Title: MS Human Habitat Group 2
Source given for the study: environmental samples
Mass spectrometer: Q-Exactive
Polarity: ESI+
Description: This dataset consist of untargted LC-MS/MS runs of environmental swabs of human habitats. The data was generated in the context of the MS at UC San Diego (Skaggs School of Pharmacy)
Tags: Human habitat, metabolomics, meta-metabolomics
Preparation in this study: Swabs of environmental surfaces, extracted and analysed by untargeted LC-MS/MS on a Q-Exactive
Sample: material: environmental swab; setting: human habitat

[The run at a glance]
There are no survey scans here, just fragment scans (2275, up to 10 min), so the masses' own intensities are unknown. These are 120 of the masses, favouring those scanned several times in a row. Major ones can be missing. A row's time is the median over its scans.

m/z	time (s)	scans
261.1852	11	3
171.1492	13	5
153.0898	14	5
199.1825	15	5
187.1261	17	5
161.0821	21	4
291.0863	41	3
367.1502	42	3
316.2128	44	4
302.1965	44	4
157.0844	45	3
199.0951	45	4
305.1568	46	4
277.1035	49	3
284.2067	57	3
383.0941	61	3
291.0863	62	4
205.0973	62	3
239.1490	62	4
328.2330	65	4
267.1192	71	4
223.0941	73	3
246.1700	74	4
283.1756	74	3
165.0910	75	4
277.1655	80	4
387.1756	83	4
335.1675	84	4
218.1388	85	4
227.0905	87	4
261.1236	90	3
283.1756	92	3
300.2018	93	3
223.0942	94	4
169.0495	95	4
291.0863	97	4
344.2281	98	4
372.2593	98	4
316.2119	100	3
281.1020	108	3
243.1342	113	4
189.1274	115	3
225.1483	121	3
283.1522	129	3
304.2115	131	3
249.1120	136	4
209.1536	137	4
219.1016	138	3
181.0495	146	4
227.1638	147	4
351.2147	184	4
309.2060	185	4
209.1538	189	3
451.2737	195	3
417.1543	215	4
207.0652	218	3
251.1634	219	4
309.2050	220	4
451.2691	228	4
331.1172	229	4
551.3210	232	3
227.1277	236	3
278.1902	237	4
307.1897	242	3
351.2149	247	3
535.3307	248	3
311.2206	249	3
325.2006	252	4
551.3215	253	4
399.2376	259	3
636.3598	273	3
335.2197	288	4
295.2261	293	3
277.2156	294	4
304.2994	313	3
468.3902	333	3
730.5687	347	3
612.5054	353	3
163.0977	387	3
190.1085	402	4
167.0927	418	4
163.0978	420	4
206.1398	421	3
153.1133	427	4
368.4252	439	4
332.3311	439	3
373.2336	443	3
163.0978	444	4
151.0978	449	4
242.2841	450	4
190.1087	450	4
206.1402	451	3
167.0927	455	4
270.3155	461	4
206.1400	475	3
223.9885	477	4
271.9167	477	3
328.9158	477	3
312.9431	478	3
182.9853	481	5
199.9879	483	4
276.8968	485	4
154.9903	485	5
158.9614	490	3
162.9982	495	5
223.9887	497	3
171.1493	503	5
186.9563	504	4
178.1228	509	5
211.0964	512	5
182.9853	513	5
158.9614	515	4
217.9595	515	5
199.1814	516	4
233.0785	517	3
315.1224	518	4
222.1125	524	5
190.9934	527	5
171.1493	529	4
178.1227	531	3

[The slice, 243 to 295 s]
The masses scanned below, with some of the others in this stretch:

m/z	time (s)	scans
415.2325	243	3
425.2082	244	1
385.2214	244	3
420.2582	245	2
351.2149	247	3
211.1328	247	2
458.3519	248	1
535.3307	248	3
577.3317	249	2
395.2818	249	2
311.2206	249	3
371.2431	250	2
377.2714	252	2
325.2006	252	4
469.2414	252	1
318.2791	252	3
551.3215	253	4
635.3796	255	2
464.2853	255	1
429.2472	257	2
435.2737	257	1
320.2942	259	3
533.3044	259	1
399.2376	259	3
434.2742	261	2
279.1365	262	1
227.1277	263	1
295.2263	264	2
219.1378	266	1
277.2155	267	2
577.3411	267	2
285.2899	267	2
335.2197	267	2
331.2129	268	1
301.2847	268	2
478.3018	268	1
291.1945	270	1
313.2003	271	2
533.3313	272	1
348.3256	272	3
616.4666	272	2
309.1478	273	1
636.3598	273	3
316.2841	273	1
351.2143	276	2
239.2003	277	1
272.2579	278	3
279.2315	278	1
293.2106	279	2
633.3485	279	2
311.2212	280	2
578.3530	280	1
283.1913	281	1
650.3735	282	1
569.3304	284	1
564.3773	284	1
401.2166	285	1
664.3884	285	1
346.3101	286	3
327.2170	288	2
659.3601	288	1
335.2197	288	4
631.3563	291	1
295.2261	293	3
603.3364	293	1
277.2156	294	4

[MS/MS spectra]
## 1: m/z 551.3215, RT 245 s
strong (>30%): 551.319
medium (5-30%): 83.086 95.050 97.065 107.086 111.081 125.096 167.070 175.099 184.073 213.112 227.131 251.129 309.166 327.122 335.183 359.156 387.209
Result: Small ions: 111.081 C7H11O+, 107.086 C8H11+, 97.065 C6H9O+, 95.050 C6H7O+, 83.086 C6H11+. No confident formula. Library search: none.

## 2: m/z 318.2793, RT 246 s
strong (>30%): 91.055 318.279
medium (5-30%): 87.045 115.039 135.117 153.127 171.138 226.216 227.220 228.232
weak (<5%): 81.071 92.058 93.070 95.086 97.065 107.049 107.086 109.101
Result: Likely formula C21H36NO ([M]+, ion C21H36NO+). Estimated probability 0.86.
Structure candidates for C21H36NO [M]+, most likely first: CC(=O)CCCCCCCCCC[N+](C)(C)Cc1ccccc1 (in silico) (0.20); benzyl-dodecanoyl-dimethylazanium, CCCCCCCCCCCC(=O)[N+](C)(C)Cc1ccccc1 (0.03); other (0.77)
Peaks: m/z 81.071 C6H9+; m/z 91.055 C7H7+; m/z 93.070 C7H9+; m/z 95.086 C7H11+; m/z 97.065 C6H9O+; m/z 107.049 C7H7O+; m/z 107.086 C8H11+; m/z 109.101 C8H13+; m/z 135.117 C10H15+; m/z 153.127 C10H17O+; m/z 226.216 C14H28NO+ (loss of C7H8); m/z 228.232 C14H30NO+ (loss of C7H6); m/z 318.279 C21H36NO+ (precursor)

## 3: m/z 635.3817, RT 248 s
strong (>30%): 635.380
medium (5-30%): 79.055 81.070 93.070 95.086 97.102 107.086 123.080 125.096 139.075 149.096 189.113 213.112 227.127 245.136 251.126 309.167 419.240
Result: Small ions: 149.096 C10H13O+, 107.086 C8H11+, 97.102 C7H13+, 95.086 C7H11+, 93.070 C7H9+, 81.070 C6H9+, 79.055 C6H7+. No confident formula. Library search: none. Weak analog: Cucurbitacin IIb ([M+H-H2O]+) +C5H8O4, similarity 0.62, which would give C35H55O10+.

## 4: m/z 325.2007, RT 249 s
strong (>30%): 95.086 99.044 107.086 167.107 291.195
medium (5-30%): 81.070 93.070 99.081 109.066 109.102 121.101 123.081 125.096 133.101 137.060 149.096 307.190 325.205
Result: Tentatively the lipid FA 18:4;O3 (C18H28O5, [M+H]+). Estimated probability 0.51.
Peaks: m/z 81.070 C6H9+; m/z 93.070 C7H9+; m/z 95.086 C7H11+; m/z 99.044 C5H7O2+; m/z 99.081 C6H11O+; m/z 107.086 C8H11+; m/z 109.102 C8H13+; m/z 121.101 C9H13+; m/z 133.101 C10H13+; m/z 137.060 C8H9O2+; m/z 149.096 C10H13O+; m/z 167.107 C10H15O2+; m/z 307.190 C18H27O4+ (loss of H2O)

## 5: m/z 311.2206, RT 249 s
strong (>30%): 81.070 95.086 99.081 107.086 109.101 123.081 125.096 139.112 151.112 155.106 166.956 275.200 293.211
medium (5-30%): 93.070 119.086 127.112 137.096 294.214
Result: Best ion formula, uncertain: C18H31O4+. Estimated probability 0.70.
Peaks: m/z 81.070 C6H9+; m/z 93.070 C7H9+; m/z 95.086 C7H11+; m/z 99.081 C6H11O+; m/z 107.086 C8H11+; m/z 109.101 C8H13+; m/z 119.086 C9H11+; m/z 127.112 C8H15O+; m/z 137.096 C9H13O+; m/z 139.112 C9H15O+; m/z 151.112 C10H15O+; m/z 155.106 C9H15O2+; m/z 275.200 C18H27O2+ (loss of 2 H2O); m/z 293.211 C18H29O3+ (loss of H2O)

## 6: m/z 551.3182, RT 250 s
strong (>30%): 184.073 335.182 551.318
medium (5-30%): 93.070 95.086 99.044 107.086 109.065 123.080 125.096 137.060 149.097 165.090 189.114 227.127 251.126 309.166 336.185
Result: Small ions: 149.097 C10H13O+, 109.065 C7H9O+, 107.086 C8H11+, 99.044 C5H7O2+, 95.086 C7H11+, 93.070 C7H9+. No confident formula. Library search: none.

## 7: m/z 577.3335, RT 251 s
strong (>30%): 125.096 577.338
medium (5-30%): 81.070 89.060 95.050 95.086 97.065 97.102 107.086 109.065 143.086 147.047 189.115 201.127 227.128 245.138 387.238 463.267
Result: Small ions: 143.086 C11H11+, 109.065 C7H9O+, 107.086 C8H11+, 97.102 C7H13+, 97.065 C6H9O+, 95.086 C7H11+, 95.050 C6H7O+, 89.060 C4H9O2+, 81.070 C6H9+. No confident formula. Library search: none.

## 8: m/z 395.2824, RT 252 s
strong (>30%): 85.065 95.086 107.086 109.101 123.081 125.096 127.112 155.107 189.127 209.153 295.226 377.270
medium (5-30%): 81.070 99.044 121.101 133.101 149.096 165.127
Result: Small ions: 149.096 C10H13O+, 133.101 C10H13+, 127.112 C8H15O+, 121.101 C9H13+, 109.101 C8H13+, 107.086 C8H11+, 99.044 C5H7O2+, 95.086 C7H11+, 85.065 C5H9O+, 81.070 C6H9+. Tentative formulas, best first: C20H43O5S+, score 0.19; C22H40N2O2P+, score 0.10. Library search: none.

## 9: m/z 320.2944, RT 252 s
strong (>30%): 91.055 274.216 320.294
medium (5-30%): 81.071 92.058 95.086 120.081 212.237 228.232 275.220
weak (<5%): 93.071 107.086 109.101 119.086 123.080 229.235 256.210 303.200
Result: Likely formula C21H38NO ([M]+, ion C21H38NO+). Estimated probability 0.80.
Structure candidates for C21H38NO [M]+, most likely first: benzyl-(2-hydroxydodecyl)-dimethylazanium, CCCCCCCCCCC(O)C[N+](C)(C)Cc1ccccc1 (0.41); other (0.59)
Peaks: m/z 81.071 C6H9+; m/z 91.055 C7H7+; m/z 95.086 C7H11+; m/z 107.086 C8H11+; m/z 109.101 C8H13+; m/z 119.086 C9H11+; m/z 120.081 C8H10N+; m/z 212.237 C14H30N+; m/z 228.232 C14H30NO+ (loss of C7H8); m/z 320.294 C21H38NO+ (precursor)

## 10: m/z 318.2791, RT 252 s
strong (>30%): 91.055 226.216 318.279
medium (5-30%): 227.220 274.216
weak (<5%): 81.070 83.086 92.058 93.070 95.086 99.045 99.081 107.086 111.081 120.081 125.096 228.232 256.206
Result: Likely formula C21H36NO ([M]+, ion C21H36NO+). Estimated probability 0.88.
Structure candidates for C21H36NO [M]+, most likely first: CC(=O)CCCCCCCCCC[N+](C)(C)Cc1ccccc1 (in silico) (0.20); benzyl-dodecanoyl-dimethylazanium, CCCCCCCCCCCC(=O)[N+](C)(C)Cc1ccccc1 (0.03); other (0.77)
Peaks: m/z 81.070 C6H9+; m/z 83.086 C6H11+; m/z 91.055 C7H7+; m/z 95.086 C7H11+; m/z 107.086 C8H11+; m/z 120.081 C8H10N+; m/z 226.216 C14H28NO+ (loss of C7H8); m/z 228.232 C14H30NO+ (loss of C7H6); m/z 274.216 C18H28NO+ (loss of C3H8); m/z 318.279 C21H36NO+ (precursor)

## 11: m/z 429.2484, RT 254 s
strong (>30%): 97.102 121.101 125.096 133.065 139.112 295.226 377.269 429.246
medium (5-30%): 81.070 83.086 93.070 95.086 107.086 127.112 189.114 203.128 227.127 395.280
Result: Ion formula C22H37O8+; adduct and structure open. A better scan would help confirm this. Estimated probability 0.96.
Peaks: m/z 81.070 C6H9+; m/z 83.086 C6H11+; m/z 93.070 C7H9+; m/z 95.086 C7H11+; m/z 97.102 C7H13+; m/z 107.086 C8H11+; m/z 121.101 C9H13+; m/z 127.112 C8H15O+; m/z 133.065 C9H9O+; m/z 139.112 C9H15O+; m/z 203.128 C10H19O4+; m/z 227.127 C12H19O4+; m/z 295.226 C18H31O3+; m/z 429.246 C22H37O8+ (precursor)

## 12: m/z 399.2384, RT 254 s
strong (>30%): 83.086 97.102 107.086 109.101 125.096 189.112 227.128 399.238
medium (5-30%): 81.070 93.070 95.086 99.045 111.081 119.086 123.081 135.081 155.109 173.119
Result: Likely formula C21H34O7 ([M+H]+, ion C21H35O7+). Estimated probability 0.71.
Peaks: m/z 81.070 C6H9+; m/z 83.086 C6H11+; m/z 93.070 C7H9+; m/z 95.086 C7H11+; m/z 97.102 C7H13+; m/z 99.045 C5H7O2+; m/z 107.086 C8H11+; m/z 109.101 C8H13+; m/z 111.081 C7H11O+; m/z 119.086 C9H11+; m/z 135.081 C9H11O+; m/z 189.112 C9H17O4+; m/z 227.128 C12H19O4+; m/z 399.238 C21H35O7+ (precursor)

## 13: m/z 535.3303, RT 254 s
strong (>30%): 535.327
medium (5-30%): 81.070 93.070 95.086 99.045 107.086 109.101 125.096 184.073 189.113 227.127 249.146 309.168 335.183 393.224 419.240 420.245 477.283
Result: Small ions: 109.101 C8H13+, 107.086 C8H11+, 99.045 C5H7O2+, 95.086 C7H11+, 93.070 C7H9+, 81.070 C6H9+. No confident formula. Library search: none.

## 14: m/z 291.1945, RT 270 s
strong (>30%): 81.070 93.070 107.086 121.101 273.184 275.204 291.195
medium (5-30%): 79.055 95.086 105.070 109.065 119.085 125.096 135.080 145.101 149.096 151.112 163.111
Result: Ion formula C18H27O3+; adduct and structure open. Estimated probability 1.00.
Peaks: m/z 79.055 C6H7+; m/z 81.070 C6H9+; m/z 93.070 C7H9+; m/z 95.086 C7H11+; m/z 105.070 C8H9+; m/z 107.086 C8H11+; m/z 109.065 C7H9O+; m/z 119.085 C9H11+; m/z 121.101 C9H13+; m/z 135.080 C9H11O+; m/z 145.101 C11H13+; m/z 149.096 C10H13O+; m/z 151.112 C10H15O+; m/z 163.111 C11H15O+; m/z 273.184 C18H25O2+ (loss of H2O); m/z 291.195 C18H27O3+ (precursor)

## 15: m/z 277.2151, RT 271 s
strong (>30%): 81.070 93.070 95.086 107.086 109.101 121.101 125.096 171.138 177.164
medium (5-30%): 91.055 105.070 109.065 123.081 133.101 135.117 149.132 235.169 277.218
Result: Ion formula C18H29O2+; adduct and structure open. Estimated probability 1.00.
Peaks: m/z 81.070 C6H9+; m/z 91.055 C7H7+; m/z 93.070 C7H9+; m/z 95.086 C7H11+; m/z 105.070 C8H9+; m/z 107.086 C8H11+; m/z 109.065 C7H9O+; m/z 109.101 C8H13+; m/z 121.101 C9H13+; m/z 133.101 C10H13+; m/z 135.117 C10H15+; m/z 149.132 C11H17+; m/z 171.138 C10H19O2+; m/z 177.164 C13H21+; m/z 235.169 C15H23O2+ (loss of C3H6); m/z 277.218 C18H29O2+ (precursor)

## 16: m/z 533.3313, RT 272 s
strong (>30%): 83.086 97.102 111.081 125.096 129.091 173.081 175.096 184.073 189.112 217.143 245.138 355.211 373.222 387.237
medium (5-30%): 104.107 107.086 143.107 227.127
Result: Formula only (level 4): C27H48O10, [M+H]+.
Peaks: m/z 83.086 C6H11+; m/z 97.102 C7H13+; m/z 107.086 C8H11+; m/z 111.081 C7H11O+; m/z 129.091 C7H13O2+; m/z 143.107 C8H15O2+; m/z 173.081 C8H13O4+; m/z 175.096 C8H15O4+; m/z 189.112 C9H17O4+; m/z 217.143 C11H21O4+; m/z 227.127 C12H19O4+; m/z 245.138 C12H21O5+; m/z 355.211 C19H31O6+; m/z 373.222 C19H33O7+; m/z 387.237 C20H35O7+

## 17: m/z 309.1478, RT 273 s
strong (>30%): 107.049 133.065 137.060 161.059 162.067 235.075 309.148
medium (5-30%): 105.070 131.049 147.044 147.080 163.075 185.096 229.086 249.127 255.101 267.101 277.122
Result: Ion formula C20H21O3+; adduct and structure open. Estimated probability 0.98.
Peaks: m/z 105.070 C8H9+; m/z 107.049 C7H7O+; m/z 131.049 C9H7O+; m/z 133.065 C9H9O+; m/z 137.060 C8H9O2+; m/z 147.044 C9H7O2+; m/z 147.080 C10H11O+; m/z 161.059 C10H9O2+; m/z 162.067 C10H10O2+•; m/z 163.075 C10H11O2+; m/z 185.096 C13H13O+; m/z 229.086 C14H13O3+ (loss of C6H8); m/z 235.075 C16H11O2+ (loss of C4H10O); m/z 249.127 C18H17O+ (loss of C2H4O2); m/z 255.101 C16H15O3+ (loss of C4H6); m/z 267.101 C17H15O3+ (loss of C3H6); m/z 277.122 C19H17O2+ (loss of CH4O); m/z 309.148 C20H21O3+ (precursor)

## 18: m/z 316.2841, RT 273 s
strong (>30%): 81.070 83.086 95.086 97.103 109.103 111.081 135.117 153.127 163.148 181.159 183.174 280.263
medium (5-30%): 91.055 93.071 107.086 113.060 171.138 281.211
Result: Ion formula C18H38NO3+; adduct and structure open. Estimated probability 0.96.
Peaks: m/z 81.070 C6H9+; m/z 83.086 C6H11+; m/z 91.055 C7H7+; m/z 95.086 C7H11+; m/z 107.086 C8H11+; m/z 111.081 C7H11O+; m/z 113.060 C6H9O2+; m/z 135.117 C10H15+; m/z 153.127 C10H17O+; m/z 163.148 C12H19+; m/z 171.138 C10H19O2+; m/z 183.174 C12H23O+; m/z 280.263 C18H34NO+ (loss of 2 H2O)

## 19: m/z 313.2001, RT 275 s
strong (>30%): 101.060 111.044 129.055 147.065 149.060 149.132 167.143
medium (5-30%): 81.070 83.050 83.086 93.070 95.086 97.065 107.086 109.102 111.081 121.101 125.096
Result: Ion formula C17H29O5+; adduct and structure open. Estimated probability 0.99.
Peaks: m/z 81.070 C6H9+; m/z 83.050 C5H7O+; m/z 83.086 C6H11+; m/z 93.070 C7H9+; m/z 95.086 C7H11+; m/z 97.065 C6H9O+; m/z 101.060 C5H9O2+; m/z 107.086 C8H11+; m/z 109.102 C8H13+; m/z 111.044 C6H7O2+; m/z 111.081 C7H11O+; m/z 121.101 C9H13+; m/z 129.055 C6H9O3+; m/z 147.065 C6H11O4+; m/z 149.060 C9H9O2+; m/z 149.132 C11H17+; m/z 167.143 C11H19O+

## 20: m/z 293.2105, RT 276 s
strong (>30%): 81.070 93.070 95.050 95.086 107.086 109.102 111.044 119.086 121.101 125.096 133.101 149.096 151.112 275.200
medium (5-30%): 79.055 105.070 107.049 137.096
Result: Ion formula C18H29O3+; adduct and structure open. Estimated probability 1.00. Likely class: Fatty Acyls.
Peaks: m/z 79.055 C6H7+; m/z 81.070 C6H9+; m/z 93.070 C7H9+; m/z 95.050 C6H7O+; m/z 95.086 C7H11+; m/z 105.070 C8H9+; m/z 107.049 C7H7O+; m/z 107.086 C8H11+; m/z 109.102 C8H13+; m/z 111.044 C6H7O2+; m/z 119.086 C9H11+; m/z 121.101 C9H13+; m/z 133.101 C10H13+; m/z 137.096 C9H13O+; m/z 149.096 C10H13O+; m/z 151.112 C10H15O+; m/z 275.200 C18H27O2+ (loss of H2O)

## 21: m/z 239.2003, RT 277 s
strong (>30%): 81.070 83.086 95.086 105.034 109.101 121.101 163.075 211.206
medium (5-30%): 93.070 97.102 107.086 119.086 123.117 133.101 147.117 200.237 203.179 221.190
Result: Ion formula C15H27O2+; adduct and structure open. Estimated probability 1.00.
Peaks: m/z 81.070 C6H9+; m/z 83.086 C6H11+; m/z 93.070 C7H9+; m/z 95.086 C7H11+; m/z 97.102 C7H13+; m/z 107.086 C8H11+; m/z 109.101 C8H13+; m/z 119.086 C9H11+; m/z 121.101 C9H13+; m/z 123.117 C9H15+; m/z 203.179 C15H23+ (loss of 2 H2O); m/z 211.206 C14H27O+ (loss of CO); m/z 221.190 C15H25O+ (loss of H2O)

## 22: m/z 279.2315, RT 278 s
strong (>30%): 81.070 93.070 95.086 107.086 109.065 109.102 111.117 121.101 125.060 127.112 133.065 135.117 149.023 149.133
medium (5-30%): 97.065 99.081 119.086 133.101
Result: Ion formula C18H31O2+; adduct and structure open. Estimated probability 1.00.
Structure candidates for C18H30O2 [M+H]+, most likely first: farnesyl propionate, CCC(=O)OCC=C(C)CCC=C(C)CCC=C(C)C (0.07); 3,7,10,11-tetramethyldodeca-2,6,10-trienyl acetate, CC(=O)OCC=C(C)CCC=C(C)CCC(C)=C(C)C (0.05); 3,7,11-trimethyldodeca-1,6,10-trien-3-yl propanoate, C=CC(C)(CCC=C(C)CCC=C(C)C)OC(=O)CC (0.04); other (0.84)
Peaks: m/z 81.070 C6H9+; m/z 93.070 C7H9+; m/z 95.086 C7H11+; m/z 97.065 C6H9O+; m/z 99.081 C6H11O+; m/z 107.086 C8H11+; m/z 109.065 C7H9O+; m/z 109.102 C8H13+; m/z 111.117 C8H15+; m/z 119.086 C9H11+; m/z 121.101 C9H13+; m/z 125.060 C7H9O2+; m/z 127.112 C8H15O+; m/z 133.065 C9H9O+; m/z 133.101 C10H13+; m/z 135.117 C10H15+; m/z 149.133 C11H17+

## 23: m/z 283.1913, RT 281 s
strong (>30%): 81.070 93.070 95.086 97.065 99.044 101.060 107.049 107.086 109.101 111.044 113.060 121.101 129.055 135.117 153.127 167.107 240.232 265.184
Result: Ion formula C16H27O4+; adduct and structure open. Estimated probability 0.98.
Peaks: m/z 81.070 C6H9+; m/z 93.070 C7H9+; m/z 95.086 C7H11+; m/z 97.065 C6H9O+; m/z 99.044 C5H7O2+; m/z 101.060 C5H9O2+; m/z 107.049 C7H7O+; m/z 107.086 C8H11+; m/z 109.101 C8H13+; m/z 111.044 C6H7O2+; m/z 113.060 C6H9O2+; m/z 121.101 C9H13+; m/z 129.055 C6H9O3+; m/z 135.117 C10H15+; m/z 153.127 C10H17O+; m/z 167.107 C10H15O2+

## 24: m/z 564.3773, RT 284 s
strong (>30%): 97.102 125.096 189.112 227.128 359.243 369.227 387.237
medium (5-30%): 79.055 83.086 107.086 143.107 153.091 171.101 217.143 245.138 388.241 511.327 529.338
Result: Likely formula C28H50O10 ([M+NH4]+, ion C28H54NO10+). Estimated probability 0.96.
Peaks: m/z 79.055 C6H7+; m/z 83.086 C6H11+; m/z 97.102 C7H13+; m/z 107.086 C8H11+; m/z 143.107 C8H15O2+; m/z 153.091 C9H13O2+; m/z 171.101 C9H15O3+; m/z 189.112 C9H17O4+; m/z 217.143 C11H21O4+; m/z 227.128 C12H19O4+; m/z 245.138 C12H21O5+; m/z 359.243 C19H35O6+; m/z 387.237 C20H35O7+; m/z 511.327 C28H47O8+ (loss of 2 H2O + NH3); m/z 529.338 C28H49O9+ (loss of H2O + NH3)

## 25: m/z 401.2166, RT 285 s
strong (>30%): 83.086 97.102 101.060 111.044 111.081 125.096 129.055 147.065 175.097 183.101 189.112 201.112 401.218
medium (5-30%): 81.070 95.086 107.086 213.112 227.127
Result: Ion formula C20H33O8+; adduct and structure open. Estimated probability 0.91.
Peaks: m/z 81.070 C6H9+; m/z 83.086 C6H11+; m/z 95.086 C7H11+; m/z 97.102 C7H13+; m/z 101.060 C5H9O2+; m/z 107.086 C8H11+; m/z 111.044 C6H7O2+; m/z 111.081 C7H11O+; m/z 129.055 C6H9O3+; m/z 147.065 C6H11O4+; m/z 175.097 C8H15O4+; m/z 183.101 C10H15O3+; m/z 189.112 C9H17O4+; m/z 201.112 C10H17O4+; m/z 213.112 C11H17O4+; m/z 227.127 C12H19O4+; m/z 401.218 C20H33O8+ (precursor)

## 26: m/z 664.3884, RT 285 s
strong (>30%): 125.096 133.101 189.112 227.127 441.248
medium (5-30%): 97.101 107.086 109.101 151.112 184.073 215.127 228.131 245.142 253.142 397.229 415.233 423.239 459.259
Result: Ion formula C32H58NO13+; adduct and structure open. Estimated probability 0.99.
Peaks: m/z 97.101 C7H13+; m/z 107.086 C8H11+; m/z 109.101 C8H13+; m/z 133.101 C10H13+; m/z 151.112 C10H15O+; m/z 189.112 C9H17O4+; m/z 215.127 C11H19O4+; m/z 227.127 C12H19O4+; m/z 245.142 C15H19NO2+•; m/z 253.142 C14H21O4+; m/z 415.233 C21H35O8+; m/z 441.248 C23H37O8+; m/z 459.259 C23H39O9+

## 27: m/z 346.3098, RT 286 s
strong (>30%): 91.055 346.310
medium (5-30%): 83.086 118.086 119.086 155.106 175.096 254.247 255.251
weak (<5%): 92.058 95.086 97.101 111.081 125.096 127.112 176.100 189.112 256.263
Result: Ion formula C23H40NO+; adduct and structure open. Estimated probability 0.99.
Peaks: m/z 83.086 C6H11+; m/z 91.055 C7H7+; m/z 95.086 C7H11+; m/z 97.101 C7H13+; m/z 111.081 C7H11O+; m/z 119.086 C9H11+; m/z 127.112 C8H15O+; m/z 254.247 C16H32NO+ (loss of C7H8); m/z 256.263 C16H34NO+ (loss of C7H6); m/z 346.310 C23H40NO+ (precursor)

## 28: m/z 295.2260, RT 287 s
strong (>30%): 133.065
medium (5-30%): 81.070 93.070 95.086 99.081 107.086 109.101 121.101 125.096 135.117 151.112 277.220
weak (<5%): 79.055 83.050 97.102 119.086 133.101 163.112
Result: Likely formula C18H30O3 ([M+H]+, ion C18H31O3+). Estimated probability 0.92.
Peaks: m/z 79.055 C6H7+; m/z 81.070 C6H9+; m/z 83.050 C5H7O+; m/z 93.070 C7H9+; m/z 95.086 C7H11+; m/z 97.102 C7H13+; m/z 99.081 C6H11O+; m/z 107.086 C8H11+; m/z 109.101 C8H13+; m/z 119.086 C9H11+; m/z 121.101 C9H13+; m/z 133.065 C9H9O+; m/z 133.101 C10H13+; m/z 135.117 C10H15+; m/z 151.112 C10H15O+; m/z 163.112 C11H15O+

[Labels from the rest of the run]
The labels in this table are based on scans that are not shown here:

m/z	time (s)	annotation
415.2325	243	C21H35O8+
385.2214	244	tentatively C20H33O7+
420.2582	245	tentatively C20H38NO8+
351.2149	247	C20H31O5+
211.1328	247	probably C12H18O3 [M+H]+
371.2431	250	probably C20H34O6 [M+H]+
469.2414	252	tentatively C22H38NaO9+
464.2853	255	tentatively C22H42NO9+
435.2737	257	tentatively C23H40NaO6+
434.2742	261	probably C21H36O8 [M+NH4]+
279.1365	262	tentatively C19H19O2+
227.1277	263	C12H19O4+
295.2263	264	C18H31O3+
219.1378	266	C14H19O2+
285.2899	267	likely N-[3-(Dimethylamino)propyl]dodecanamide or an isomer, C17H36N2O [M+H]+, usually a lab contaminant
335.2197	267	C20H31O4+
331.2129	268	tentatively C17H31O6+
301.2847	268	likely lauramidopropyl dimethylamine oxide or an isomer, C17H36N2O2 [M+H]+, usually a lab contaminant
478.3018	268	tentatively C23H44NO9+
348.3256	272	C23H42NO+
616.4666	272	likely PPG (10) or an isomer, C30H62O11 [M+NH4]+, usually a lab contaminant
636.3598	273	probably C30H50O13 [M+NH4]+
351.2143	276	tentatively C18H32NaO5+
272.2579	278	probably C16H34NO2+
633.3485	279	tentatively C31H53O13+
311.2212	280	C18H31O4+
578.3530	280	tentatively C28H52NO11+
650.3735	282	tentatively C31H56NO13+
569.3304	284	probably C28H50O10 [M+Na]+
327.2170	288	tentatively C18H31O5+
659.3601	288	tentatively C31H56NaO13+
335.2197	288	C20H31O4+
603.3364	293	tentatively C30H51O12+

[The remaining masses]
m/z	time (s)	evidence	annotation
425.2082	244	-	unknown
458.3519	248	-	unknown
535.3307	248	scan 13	unknown
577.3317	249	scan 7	unknown
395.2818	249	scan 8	unknown
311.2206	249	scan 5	tentatively C18H31O4+
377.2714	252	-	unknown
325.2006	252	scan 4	tentatively FA 18:4;O3, C18H28O5 [M+H]+
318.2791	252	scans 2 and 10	probably C21H36NO [M]+
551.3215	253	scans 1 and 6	unknown
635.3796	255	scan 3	unknown
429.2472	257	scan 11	probably C22H37O8+
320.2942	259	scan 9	probably C21H38NO [M]+
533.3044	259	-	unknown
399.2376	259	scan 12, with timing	probably [M+H-H2O]+ of the molecule that gives 434.2742 (C21H36O8)
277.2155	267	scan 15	C18H29O2+
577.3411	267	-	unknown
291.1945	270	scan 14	C18H27O3+
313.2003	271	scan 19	C17H29O5+
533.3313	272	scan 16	probably C27H48O10 [M+H]+
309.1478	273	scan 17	C20H21O3+
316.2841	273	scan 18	C18H38NO3+
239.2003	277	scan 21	C15H27O2+
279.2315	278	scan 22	C18H31O2+
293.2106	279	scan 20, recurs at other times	C18H29O3+ (perhaps background, or a peak's tail)
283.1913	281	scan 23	C16H27O4+
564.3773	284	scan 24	probably C28H50O10 [M+NH4]+
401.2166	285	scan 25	C20H33O8+
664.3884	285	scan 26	C32H58NO13+
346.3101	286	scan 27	C23H40NO+
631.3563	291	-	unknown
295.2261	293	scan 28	probably C18H30O3 [M+H]+
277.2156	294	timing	probably [M+H-H2O]+ of the molecule that gives 295.2261 (C18H30O3)

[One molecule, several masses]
- At 261 s, 2 masses probably come from one molecule, C21H36O8: 434.2742 [M+NH4]+ and 399.2376 [M+H-H2O]+.
- At 293 s, 2 masses probably come from one molecule, C18H30O3: 295.2261 [M+H]+ and 277.2156 [M+H-H2O]+.